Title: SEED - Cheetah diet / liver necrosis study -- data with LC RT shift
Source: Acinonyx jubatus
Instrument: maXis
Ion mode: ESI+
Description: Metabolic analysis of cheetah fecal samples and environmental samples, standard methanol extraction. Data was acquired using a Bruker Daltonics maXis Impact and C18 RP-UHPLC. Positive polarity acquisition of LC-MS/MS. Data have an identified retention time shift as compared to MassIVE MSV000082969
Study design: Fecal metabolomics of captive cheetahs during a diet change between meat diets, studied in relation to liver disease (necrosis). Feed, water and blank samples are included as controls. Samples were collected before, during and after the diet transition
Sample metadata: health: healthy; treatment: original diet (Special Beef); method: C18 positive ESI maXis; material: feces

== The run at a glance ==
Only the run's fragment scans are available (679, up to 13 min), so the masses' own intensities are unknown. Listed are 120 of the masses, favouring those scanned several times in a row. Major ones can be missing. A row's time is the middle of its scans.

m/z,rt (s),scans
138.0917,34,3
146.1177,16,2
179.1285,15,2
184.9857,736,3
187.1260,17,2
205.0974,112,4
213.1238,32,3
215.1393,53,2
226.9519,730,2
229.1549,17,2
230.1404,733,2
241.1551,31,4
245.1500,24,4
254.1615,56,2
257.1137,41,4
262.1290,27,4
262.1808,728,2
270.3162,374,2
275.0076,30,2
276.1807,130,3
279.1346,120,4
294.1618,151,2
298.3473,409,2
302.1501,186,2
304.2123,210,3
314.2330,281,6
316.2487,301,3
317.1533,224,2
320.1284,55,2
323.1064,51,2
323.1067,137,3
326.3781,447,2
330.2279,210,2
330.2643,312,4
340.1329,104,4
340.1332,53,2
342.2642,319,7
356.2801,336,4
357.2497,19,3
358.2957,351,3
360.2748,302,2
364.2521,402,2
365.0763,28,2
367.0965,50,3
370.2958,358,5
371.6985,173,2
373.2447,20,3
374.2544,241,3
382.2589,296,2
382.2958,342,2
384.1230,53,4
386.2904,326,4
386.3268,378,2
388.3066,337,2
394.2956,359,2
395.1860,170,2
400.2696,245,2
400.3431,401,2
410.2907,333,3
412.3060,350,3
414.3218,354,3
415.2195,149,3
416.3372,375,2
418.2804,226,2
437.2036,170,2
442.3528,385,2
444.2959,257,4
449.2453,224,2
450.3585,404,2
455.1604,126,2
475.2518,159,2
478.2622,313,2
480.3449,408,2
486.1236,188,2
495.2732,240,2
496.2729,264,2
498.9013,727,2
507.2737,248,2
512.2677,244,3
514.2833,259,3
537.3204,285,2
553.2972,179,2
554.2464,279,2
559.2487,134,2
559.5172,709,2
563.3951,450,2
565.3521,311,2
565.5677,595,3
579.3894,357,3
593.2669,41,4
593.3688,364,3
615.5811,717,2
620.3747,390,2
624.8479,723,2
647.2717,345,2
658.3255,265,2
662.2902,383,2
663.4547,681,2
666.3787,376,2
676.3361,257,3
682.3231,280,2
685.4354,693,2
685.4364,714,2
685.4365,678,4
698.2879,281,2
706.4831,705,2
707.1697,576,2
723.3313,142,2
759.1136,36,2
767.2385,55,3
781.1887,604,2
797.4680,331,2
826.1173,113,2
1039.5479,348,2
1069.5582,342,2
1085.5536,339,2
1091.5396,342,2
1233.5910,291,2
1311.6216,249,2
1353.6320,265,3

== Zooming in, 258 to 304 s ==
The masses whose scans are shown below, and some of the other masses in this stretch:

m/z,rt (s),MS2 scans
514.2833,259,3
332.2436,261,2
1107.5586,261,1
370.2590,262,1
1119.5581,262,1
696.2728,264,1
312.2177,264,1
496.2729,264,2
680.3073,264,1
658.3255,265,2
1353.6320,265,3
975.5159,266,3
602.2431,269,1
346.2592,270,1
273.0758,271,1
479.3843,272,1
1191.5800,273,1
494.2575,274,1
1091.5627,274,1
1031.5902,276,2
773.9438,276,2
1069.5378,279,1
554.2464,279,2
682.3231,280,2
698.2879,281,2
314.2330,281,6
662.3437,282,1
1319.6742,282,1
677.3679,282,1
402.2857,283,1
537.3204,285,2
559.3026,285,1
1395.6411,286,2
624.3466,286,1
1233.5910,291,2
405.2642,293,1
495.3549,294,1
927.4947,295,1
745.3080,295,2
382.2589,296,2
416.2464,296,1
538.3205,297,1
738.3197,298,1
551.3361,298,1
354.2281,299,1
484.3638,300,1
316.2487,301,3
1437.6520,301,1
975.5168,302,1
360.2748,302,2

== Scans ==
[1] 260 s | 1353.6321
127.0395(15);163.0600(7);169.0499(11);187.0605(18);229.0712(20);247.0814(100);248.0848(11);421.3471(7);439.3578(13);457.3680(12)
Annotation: Ion formula probably C63H101O31+.
Fragment ions: m/z 457.3680 C30H49O3+; m/z 439.3578 C30H47O2+; m/z 421.3471 C30H45O+; m/z 247.0814 C10H15O7+; m/z 229.0712 C10H13O6+; m/z 187.0605 C8H11O5+; m/z 169.0499 C8H9O4+; m/z 163.0600 C6H11O5+; m/z 127.0395 C6H7O3+

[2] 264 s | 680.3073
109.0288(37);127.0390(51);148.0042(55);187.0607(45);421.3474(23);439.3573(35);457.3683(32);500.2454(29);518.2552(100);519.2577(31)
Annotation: Ion C32H51NNaO11S+, likely [M+Na]+ of C32H51NO11S; structure open. Another ion of the same compound would help confirm this.
Fragment ions: m/z 518.2552 C26H41NNaO6S+ (loss of C6H10O5); m/z 500.2454 C26H39NNaO5S+ (loss of C6H12O6); m/z 421.3474 C30H45O+; m/z 187.0607 C8H11O5+; m/z 127.0390 C6H7O3+; m/z 109.0288 C6H5O2+

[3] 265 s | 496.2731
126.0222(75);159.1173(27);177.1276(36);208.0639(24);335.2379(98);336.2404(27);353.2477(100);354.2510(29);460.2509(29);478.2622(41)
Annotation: Ion C26H42NO6S+, likely [M+H]+ of C26H41NO6S; structure open. Likely class: Steroids and steroid derivatives.
Fragment ions: m/z 478.2622 C26H40NO5S+ (loss of H2O); m/z 460.2509 C26H38NO4S+ (loss of 2 H2O); m/z 353.2477 C24H33O2+; m/z 335.2379 C24H31O+; m/z 208.0639 C7H14NO4S+; m/z 177.1276 C12H17O+; m/z 159.1173 C12H15+; m/z 126.0222 C2H8NO3S+
Candidates for C26H41NO6S [M+H]+, with the chance of each: CC(CCC(=O)NCCS(=O)(=O)O)C1CCC2C3CCC4CC(=O)CCC4(C)C3=CC(O)C12C (in silico): 10%; CC(CCC(=O)NCCS(=O)(=O)O)C1CCC2C3C(=O)C=C4CC(O)CCC4(C)C3CCC12C (in silico): 4%; CC(CCC(=O)NCCS(=O)(=O)O)C1CCC2C3=C(C(=O)CC21C)C1(C)CCC(O)CC1CC3 (in silico): 4%; other: 82%

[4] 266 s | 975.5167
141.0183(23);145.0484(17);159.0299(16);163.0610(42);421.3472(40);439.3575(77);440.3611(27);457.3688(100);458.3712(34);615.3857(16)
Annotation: Ion C48H79O20+, likely [M+H]+ of C48H78O20; structure open.
Fragment ions: m/z 457.3688 C30H49O3+; m/z 439.3575 C30H47O2+; m/z 421.3472 C30H45O+; m/z 163.0610 C6H11O5+; m/z 159.0299 C6H7O5+; m/z 141.0183 C6H5O4+

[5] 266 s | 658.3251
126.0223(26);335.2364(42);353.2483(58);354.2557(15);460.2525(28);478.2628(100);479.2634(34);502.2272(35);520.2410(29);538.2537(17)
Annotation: Comes out with scan 2, and the two masses fit one molecule, C32H51NO11S, as [M+Na]+ there and [M+H]+ here. The ion is then C32H52NO11S+.
Fragment ions: m/z 502.2272 C23H36NO11+ (loss of C9H16S); m/z 478.2628 C26H40NO5S+ (loss of C6H12O6); m/z 354.2557 C24H34O2+•; m/z 353.2483 C24H33O2+; m/z 335.2364 C24H31O+; m/z 126.0223 C2H8NO3S+
Candidates for C32H51NO11S [M+H]+, with the chance of each: CC(CCC(=O)NCCS(=O)(=O)O)C1CCC2C3C(OC4OC(CO)C(O)C(O)C4O)CC4=CC(=O)CCC4(C)C3CCC12C (in silico): 11%; CC(CCC(=O)NCCS(=O)(=O)O)C1CCC2C3CCC4=CC(=O)CCC4(C)C3CC(OC3OC(CO)C(O)C(O)C3O)C12C (in silico): 5%; other: 84%

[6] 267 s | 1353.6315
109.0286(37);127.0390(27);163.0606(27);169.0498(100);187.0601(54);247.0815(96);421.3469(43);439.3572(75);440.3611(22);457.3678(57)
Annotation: Ion C63H101O31+, likely [M+H]+ of C63H100O31; structure open. Likely class: Organooxygen compounds.
Fragment ions: m/z 457.3678 C30H49O3+; m/z 439.3572 C30H47O2+; m/z 421.3469 C30H45O+; m/z 247.0815 C10H15O7+; m/z 187.0601 C8H11O5+; m/z 169.0498 C8H9O4+; m/z 163.0606 C6H11O5+; m/z 127.0390 C6H7O3+; m/z 109.0286 C6H5O2+
Candidates for C63H100O31 [M+H]+, with the chance of each: CC(=O)OCC1OC(OC2C(O)COC(OC3C(O)C(C)(C)CC4C5=CCC6C7(C)CCC(OC8OC(C(=O)O)C(O)C(O)C8OC8OC(CO)C(O)C(O)C8OC8OC(CO)C(O)C(O)C8O)C(C)(CO)C7CCC6(C)C5(C)CCC43C)C2O)C(O)C(O)C1OC(C)=O (in silico): 7%; CC(=O)OCC1OC(OC2C(O)COC(OC3C(O)C(C)(C)CC4C5=CCC6C7(C)CCC(OC8OC(C(=O)O)C(O)C(O)C8OC8OC(CO)C(O)C(O)C8OC8OC(CO)C(O)C(O)C8O)C(C)(CO)C7CCC6(C)C5(C)CCC43C)C2O)C(O)C(OC(C)=O)C1O (in silico): 5%; other: 88%

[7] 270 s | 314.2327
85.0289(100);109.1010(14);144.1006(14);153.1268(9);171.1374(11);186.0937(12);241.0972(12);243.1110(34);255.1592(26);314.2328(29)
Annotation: Ion formula C17H32NO4+; adduct and structure open. Likely class: Fatty Acyls.
Fragment ions: m/z 314.2328 C17H32NO4+ precursor; m/z 255.1592 C14H23O4+ (loss of C3H9N); m/z 171.1374 C10H19O2+ (loss of C7H13NO2); m/z 153.1268 C10H17O+ (loss of C7H15NO3); m/z 109.1010 C8H13+; m/z 85.0289 C4H5O2+

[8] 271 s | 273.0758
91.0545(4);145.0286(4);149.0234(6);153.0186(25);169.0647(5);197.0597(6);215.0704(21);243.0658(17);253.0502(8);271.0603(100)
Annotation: Ion C15H13O5+, likely [M+H]+ of C15H12O5; structure open.

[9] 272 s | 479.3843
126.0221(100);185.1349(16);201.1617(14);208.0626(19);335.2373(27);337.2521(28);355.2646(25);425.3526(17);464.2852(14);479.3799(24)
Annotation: Ion formula probably C28H51N2O4+.

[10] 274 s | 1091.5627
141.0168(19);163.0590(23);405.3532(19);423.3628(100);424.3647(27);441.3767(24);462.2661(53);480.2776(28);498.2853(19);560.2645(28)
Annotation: Tentatively CC1(C)CC2C3=CCC4C5(C)CCC(OC6OC(C(=O)O)C(O)C(O)C6OC6OC(CO)C(O)C(O)C6OC6OC(CO)C(O)C(O)C6O)C(C)(CO)C5CCC4(C)C3(C)CCC2(C)CC1OC1OCC(O)C(O)C1O or a related isomer (C53H86O23, [M+H]+).

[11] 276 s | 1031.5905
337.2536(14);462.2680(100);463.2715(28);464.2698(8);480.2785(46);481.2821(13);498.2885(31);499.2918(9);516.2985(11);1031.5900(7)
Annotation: Ion formula C52H91N2O14S2+; adduct and structure open. Likely class: Steroids and steroid derivatives.
Fragment ions: m/z 1031.5900 C52H91N2O14S2+ precursor; m/z 462.2680 C26H40NO4S+

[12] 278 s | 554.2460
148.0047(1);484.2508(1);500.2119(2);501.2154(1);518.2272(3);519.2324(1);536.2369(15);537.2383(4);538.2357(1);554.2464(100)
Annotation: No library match. No formula scored well. Precursor loses H2O to 536.2369, 2 H2O to 518.2272.

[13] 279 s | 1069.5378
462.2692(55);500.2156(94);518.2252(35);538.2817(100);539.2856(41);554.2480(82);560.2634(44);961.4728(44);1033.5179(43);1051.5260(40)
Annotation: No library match. No formula scored well. Precursor loses H2O to 1051.5260, 2 H2O to 1033.5179.

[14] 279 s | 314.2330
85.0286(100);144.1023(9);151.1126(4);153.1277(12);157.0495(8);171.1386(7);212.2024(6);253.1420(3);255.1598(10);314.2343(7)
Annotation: acylcarnitine; CAR 10:1; C17H31NO4; [M+H]+. The chain is known only by its carbons and double bonds.
Fragment ions: m/z 314.2343 C17H32NO4+ precursor; m/z 255.1598 C14H23O4+ (loss of C3H9N); m/z 212.2024 C13H26NO+ (loss of C4H6O3); m/z 171.1386 C10H19O2+ (loss of C7H13NO2); m/z 157.0495 C7H9O4+ (loss of C10H23N); m/z 153.1277 C10H17O+ (loss of C7H15NO3); m/z 144.1023 C7H14NO2+ (loss of C10H18O2); m/z 85.0286 C4H5O2+

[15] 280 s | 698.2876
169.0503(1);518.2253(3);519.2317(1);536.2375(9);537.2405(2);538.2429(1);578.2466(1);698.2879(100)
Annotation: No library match. Tentative formulas, best first: C29H48NO18+ 0.68. If C29H48NO18+: assigned ions: 578.2466 C25H40NO14+, 536.2375 C23H38NO13+, 518.2253 C23H36NO12+, 169.0503 C8H9O4+. Precursor loses C6H10O5 to 536.2375, C6H12O6 to 518.2253.

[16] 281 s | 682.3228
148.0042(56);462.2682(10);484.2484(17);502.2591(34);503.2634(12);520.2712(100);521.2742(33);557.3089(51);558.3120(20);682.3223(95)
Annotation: Ion C32H53NNaO11S+, likely [M+Na]+ of C32H53NO11S; structure open. Likely class: Steroids and steroid derivatives.
Fragment ions: m/z 682.3223 C32H53NNaO11S+ precursor; m/z 557.3089 C30H46NaO8+ (loss of C2H7NO3S); m/z 520.2712 C26H43NNaO6S+ (loss of C6H10O5); m/z 502.2591 C26H41NNaO5S+ (loss of C6H12O6); m/z 148.0042 C2H7NNaO3S+
Candidates for C32H53NO11S [M+Na]+, with the chance of each: CC(CCC(=O)NCCS(=O)(=O)O)C1CCC2C3C(=O)CC4CC(OC5OC(CO)C(O)C(O)C5O)CCC4(C)C3CCC12C (in silico): 14%; CC(CCC(=O)NCCS(=O)(=O)O)C1CCC2C3C(OC4OC(CO)C(O)C(O)C4O)CC4CC(=O)CCC4(C)C3CCC12C (in silico): 4%; other: 82%

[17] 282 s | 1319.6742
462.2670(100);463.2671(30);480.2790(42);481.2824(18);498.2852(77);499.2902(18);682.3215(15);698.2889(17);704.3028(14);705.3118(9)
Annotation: Ion C64H107N2O22S2+, likely [2M+H]+ of C32H53NO11S; structure open. Likely class: Steroids and steroid derivatives. Another ion of the same compound would help confirm this.

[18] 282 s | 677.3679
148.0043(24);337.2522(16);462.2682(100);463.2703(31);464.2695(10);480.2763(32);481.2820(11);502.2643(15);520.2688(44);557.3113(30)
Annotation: Comes out with scan 16, and together they fit one molecule, C32H53NO11S, as [M+Na]+ there and [M+NH4]+ here. That would make the ion C32H57N2O11S+.
Fragment ions: m/z 557.3113 C24H49N2O10S+ (loss of C8H8O); m/z 502.2643 C24H40NO10+ (loss of C8H17NOS); m/z 464.2695 C22H42NO7S+; m/z 462.2682 C22H40NO9+

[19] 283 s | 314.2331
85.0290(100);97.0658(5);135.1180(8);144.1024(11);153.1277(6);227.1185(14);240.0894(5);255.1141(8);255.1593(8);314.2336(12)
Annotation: acylcarnitine; CAR 10:1; C17H31NO4; [M+H]+.
Fragment ions: m/z 314.2336 C17H32NO4+ precursor; m/z 255.1593 C14H23O4+ (loss of C3H9N); m/z 153.1277 C10H17O+ (loss of C7H15NO3); m/z 144.1024 C7H14NO2+ (loss of C10H18O2); m/z 135.1180 C10H15+ (loss of C7H17NO4); m/z 97.0658 C6H9O+; m/z 85.0290 C4H5O2+

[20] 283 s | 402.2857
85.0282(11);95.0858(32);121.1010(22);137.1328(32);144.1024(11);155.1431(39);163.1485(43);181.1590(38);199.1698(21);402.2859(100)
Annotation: Ion C21H40NO6+, likely [M+H]+ of C21H39NO6; structure open.
Fragment ions: m/z 402.2859 C21H40NO6+ precursor; m/z 199.1698 C12H23O2+; m/z 181.1590 C12H21O+; m/z 163.1485 C12H19+; m/z 155.1431 C10H19O+; m/z 144.1024 C7H14NO2+; m/z 137.1328 C10H17+; m/z 121.1010 C9H13+; m/z 95.0858 C7H11+; m/z 85.0282 C4H5O2+

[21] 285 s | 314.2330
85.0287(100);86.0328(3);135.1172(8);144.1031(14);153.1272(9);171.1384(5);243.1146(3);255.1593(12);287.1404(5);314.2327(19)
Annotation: Level 3: CAR 10:1 | C17H31NO4 | [M+H]+.
Fragment ions: m/z 314.2327 C17H32NO4+ precursor; m/z 255.1593 C14H23O4+ (loss of C3H9N); m/z 171.1384 C10H19O2+ (loss of C7H13NO2); m/z 153.1272 C10H17O+ (loss of C7H15NO3); m/z 144.1031 C7H14NO2+ (loss of C10H18O2); m/z 135.1172 C10H15+ (loss of C7H17NO4); m/z 85.0287 C4H5O2+

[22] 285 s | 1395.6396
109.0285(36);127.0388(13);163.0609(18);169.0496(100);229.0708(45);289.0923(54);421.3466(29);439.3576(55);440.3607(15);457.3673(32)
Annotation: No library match. No formula scored well.

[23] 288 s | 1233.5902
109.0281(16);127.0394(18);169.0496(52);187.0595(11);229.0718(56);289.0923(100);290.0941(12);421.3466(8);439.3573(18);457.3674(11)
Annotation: Ion formula C59H93O27+; adduct and structure open. Likely class: Organooxygen compounds.
Fragment ions: m/z 457.3674 C30H49O3+; m/z 439.3573 C30H47O2+; m/z 421.3466 C30H45O+; m/z 289.0923 C12H17O8+; m/z 229.0718 C10H13O6+; m/z 187.0595 C8H11O5+; m/z 169.0496 C8H9O4+; m/z 127.0394 C6H7O3+; m/z 109.0281 C6H5O2+

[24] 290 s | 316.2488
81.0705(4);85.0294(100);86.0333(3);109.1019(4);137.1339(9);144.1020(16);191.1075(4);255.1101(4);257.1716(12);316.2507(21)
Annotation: Ion formula C17H34NO4+; adduct and structure open. Likely class: Fatty Acyls.
Fragment ions: m/z 316.2507 C17H34NO4+ precursor; m/z 144.1020 C7H14NO2+ (loss of C10H20O2); m/z 85.0294 C4H5O2+

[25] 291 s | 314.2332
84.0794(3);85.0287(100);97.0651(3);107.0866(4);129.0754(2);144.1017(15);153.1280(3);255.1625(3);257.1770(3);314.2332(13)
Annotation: Ion formula C17H32NO4+; adduct and structure open. Likely class: Fatty Acyls.
Fragment ions: m/z 314.2332 C17H32NO4+ precursor; m/z 144.1017 C7H14NO2+ (loss of C10H18O2); m/z 85.0287 C4H5O2+

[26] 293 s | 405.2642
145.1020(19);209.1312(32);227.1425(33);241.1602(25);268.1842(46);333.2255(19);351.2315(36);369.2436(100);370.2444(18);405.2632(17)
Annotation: Tentatively 7alpha,12alpha-dihydroxy-3-oxochol-4-en-24-oate, CC(CCC(=O)O)C1CCC2C3C(O)CC4=CC(=O)CCC4(C)C3CC(O)C12C or a related isomer (C24H36O5, [M+H]+). Likely class: Steroids and steroid derivatives.
Fragment ions: m/z 405.2632 C24H37O5+ precursor; m/z 369.2436 C24H33O3+ (loss of 2 H2O); m/z 351.2315 C24H31O2+ (loss of 3 H2O); m/z 241.1602 C17H21O+ (loss of C7H16O4); m/z 227.1425 C16H19O+ (loss of C8H18O4); m/z 145.1020 C11H13+
Candidates for C24H36O5 [M+H]+, with the chance of each: 7alpha,12alpha-dihydroxy-3-oxochol-4-en-24-oate, CC(CCC(=O)O)C1CCC2C3C(O)CC4=CC(=O)CCC4(C)C3CC(O)C12C: 36%; 3alpha,12alpha-Dihydroxy-6-oxo-5beta-chol-7-en-24-oic Acid, CC(CCC(=O)O)C1CCC2C3=CC(=O)C4CC(O)CCC4(C)C3CC(O)C21C: 12%; other: 52%

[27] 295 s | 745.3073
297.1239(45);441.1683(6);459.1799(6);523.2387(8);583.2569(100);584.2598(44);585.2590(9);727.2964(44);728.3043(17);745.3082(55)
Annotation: Ion C39H45N4O11+, likely [M+H]+ of C39H44N4O11; structure open. Likely class: Tetrapyrroles and derivatives.
Fragment ions: m/z 745.3082 C39H45N4O11+ precursor; m/z 728.3043 C39H44N4O10+•; m/z 727.2964 C39H43N4O10+ (loss of H2O); m/z 583.2569 C33H35N4O6+ (loss of C6H10O5); m/z 459.1799 C28H27O6+; m/z 297.1239 C17H17N2O3+

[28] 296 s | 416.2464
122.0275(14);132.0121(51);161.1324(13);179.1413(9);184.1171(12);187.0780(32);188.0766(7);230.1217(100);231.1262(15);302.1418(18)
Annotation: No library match. No formula scored well. By mass alone: 161.1324 C12H17+.

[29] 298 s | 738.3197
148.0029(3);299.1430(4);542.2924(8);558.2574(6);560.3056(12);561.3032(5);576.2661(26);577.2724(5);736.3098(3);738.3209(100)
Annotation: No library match. No formula scored well. Precursor loses C6H10O5 to 576.2661, C6H12O6 to 558.2574.

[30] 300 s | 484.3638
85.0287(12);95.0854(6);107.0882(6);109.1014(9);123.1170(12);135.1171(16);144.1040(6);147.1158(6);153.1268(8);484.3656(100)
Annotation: Ion formula probably C27H50NO6+.
Fragment ions: m/z 484.3656 C27H50NO6+ precursor; m/z 153.1268 C10H17O+; m/z 135.1171 C10H15+; m/z 123.1170 C9H15+; m/z 109.1014 C8H13+; m/z 95.0854 C7H11+; m/z 85.0287 C4H5O2+

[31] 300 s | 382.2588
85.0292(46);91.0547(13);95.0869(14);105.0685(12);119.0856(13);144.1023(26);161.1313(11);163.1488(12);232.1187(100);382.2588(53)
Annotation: Lipid: CAR 14:3;O (C21H35NO5, [M+H]+).
Fragment ions: m/z 382.2588 C21H36NO5+ precursor; m/z 232.1187 C10H18NO5+ (loss of C11H18); m/z 163.1488 C12H19+; m/z 144.1023 C7H14NO2+; m/z 119.0856 C9H11+; m/z 91.0547 C7H7+; m/z 85.0292 C4H5O2+

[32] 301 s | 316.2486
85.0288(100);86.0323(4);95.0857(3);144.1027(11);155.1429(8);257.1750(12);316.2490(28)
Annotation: Lipid CAR 10:0 (C17H33NO4, [M+H]+), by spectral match. Branching and the place of the chain on the backbone are not determined. (acylcarnitine).
Fragment ions: m/z 316.2490 C17H34NO4+ precursor; m/z 257.1750 C14H25O4+ (loss of C3H9N); m/z 155.1429 C10H19O+ (loss of C7H15NO3); m/z 144.1027 C7H14NO2+ (loss of C10H20O2); m/z 95.0857 C7H11+; m/z 85.0288 C4H5O2+

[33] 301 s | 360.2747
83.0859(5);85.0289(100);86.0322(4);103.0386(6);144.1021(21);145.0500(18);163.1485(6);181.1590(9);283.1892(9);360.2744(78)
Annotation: CAR 12:0;O, C19H37NO5, [M+H]+; acylcarnitine by its class-specific fragments. Only the carbons, unsaturation and extra oxygens of the chain are known.
Fragment ions: m/z 360.2744 C19H38NO5+ precursor; m/z 181.1590 C12H21O+ (loss of C7H17NO4); m/z 163.1485 C12H19+; m/z 145.0500 C6H9O4+; m/z 144.1021 C7H14NO2+; m/z 103.0386 C4H7O3+; m/z 85.0289 C4H5O2+; m/z 83.0859 C6H11+

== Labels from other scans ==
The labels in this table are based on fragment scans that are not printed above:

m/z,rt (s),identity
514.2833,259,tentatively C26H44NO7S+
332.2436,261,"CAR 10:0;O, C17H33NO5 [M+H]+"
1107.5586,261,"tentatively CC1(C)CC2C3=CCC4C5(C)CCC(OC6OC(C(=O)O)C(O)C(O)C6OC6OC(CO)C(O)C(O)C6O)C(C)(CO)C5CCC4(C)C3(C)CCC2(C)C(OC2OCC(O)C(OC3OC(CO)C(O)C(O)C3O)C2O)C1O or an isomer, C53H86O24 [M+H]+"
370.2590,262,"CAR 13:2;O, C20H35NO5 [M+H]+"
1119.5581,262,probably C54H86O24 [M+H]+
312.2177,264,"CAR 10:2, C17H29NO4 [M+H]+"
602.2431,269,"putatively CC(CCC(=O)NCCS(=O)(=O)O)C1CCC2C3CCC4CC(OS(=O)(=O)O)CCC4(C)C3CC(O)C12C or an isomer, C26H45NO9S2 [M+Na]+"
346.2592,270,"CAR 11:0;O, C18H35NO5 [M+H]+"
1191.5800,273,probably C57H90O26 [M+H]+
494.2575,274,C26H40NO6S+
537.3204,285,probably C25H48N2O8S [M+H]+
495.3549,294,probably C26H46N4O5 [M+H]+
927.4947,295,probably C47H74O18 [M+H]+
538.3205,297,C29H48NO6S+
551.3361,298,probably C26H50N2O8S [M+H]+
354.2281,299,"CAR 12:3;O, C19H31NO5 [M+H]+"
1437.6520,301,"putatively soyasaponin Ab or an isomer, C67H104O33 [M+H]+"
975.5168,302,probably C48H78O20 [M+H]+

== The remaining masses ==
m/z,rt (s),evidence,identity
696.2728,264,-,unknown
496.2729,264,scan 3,probably C26H41NO6S [M+H]+
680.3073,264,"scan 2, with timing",probably [M+Na]+ of the molecule that gives 658.3255 (C32H51NO11S)
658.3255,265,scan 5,probably C32H51NO11S [M+H]+
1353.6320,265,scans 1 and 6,probably C63H100O31 [M+H]+
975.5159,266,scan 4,probably C48H78O20 [M+H]+
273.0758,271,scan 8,probably C15H12O5 [M+H]+
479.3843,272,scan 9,tentatively C28H51N2O4+
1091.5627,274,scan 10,"tentatively CC1(C)CC2C3=CCC4C5(C)CCC(OC6OC(C(=O)O)C(O)C(O)C6OC6OC(CO)C(O)C(O)C6OC6OC(CO)C(O)C(O)C6O)C(C)(CO)C5CCC4(C)C3(C)CCC2(C)CC1OC1OCC(O)C(O)C1O or an isomer, C53H86O23 [M+H]+"
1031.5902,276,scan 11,C52H91N2O14S2+
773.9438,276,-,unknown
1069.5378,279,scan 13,unknown
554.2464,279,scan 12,unknown
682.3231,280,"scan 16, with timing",probably [M+Na]+ of the molecule that gives 677.3679 (C32H53NO11S)
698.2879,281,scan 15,unknown
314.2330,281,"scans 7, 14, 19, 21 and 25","CAR 10:1, C17H31NO4 [M+H]+"
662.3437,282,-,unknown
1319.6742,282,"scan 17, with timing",probably [2M+H]+ of the molecule that gives 677.3679 (C32H53NO11S)
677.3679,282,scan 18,probably C32H53NO11S [M+NH4]+
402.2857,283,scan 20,probably C21H39NO6 [M+H]+
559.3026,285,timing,probably [M+Na]+ of the molecule that gives 537.3204 (C25H48N2O8S)
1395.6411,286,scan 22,unknown
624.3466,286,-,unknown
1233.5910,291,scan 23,C59H93O27+
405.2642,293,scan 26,"tentatively 7alpha,12alpha-dihydroxy-3-oxochol-4-en-24-oate or an isomer, C24H36O5 [M+H]+"
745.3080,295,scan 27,probably C39H44N4O11 [M+H]+
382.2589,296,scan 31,"CAR 14:3;O, C21H35NO5 [M+H]+"
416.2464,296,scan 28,unknown
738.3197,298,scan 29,unknown
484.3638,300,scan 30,tentatively C27H50NO6+
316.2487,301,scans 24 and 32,"putatively CAR 10:0, C17H33NO4 [M+H]+"
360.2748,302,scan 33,"CAR 12:0;O, C19H37NO5 [M+H]+"

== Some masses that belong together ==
- At 265 s, 2 masses probably come from one molecule, C32H51NO11S: 658.3255 [M+H]+ and 680.3073 [M+Na]+.
- At 282 s, 3 masses probably come from one molecule, C32H53NO11S: 677.3679 [M+NH4]+, 682.3231 [M+Na]+ and 1319.6742 [2M+H]+.
- At 285 s, 2 masses probably come from one molecule, C25H48N2O8S: 537.3204 [M+H]+ and 559.3026 [M+Na]+.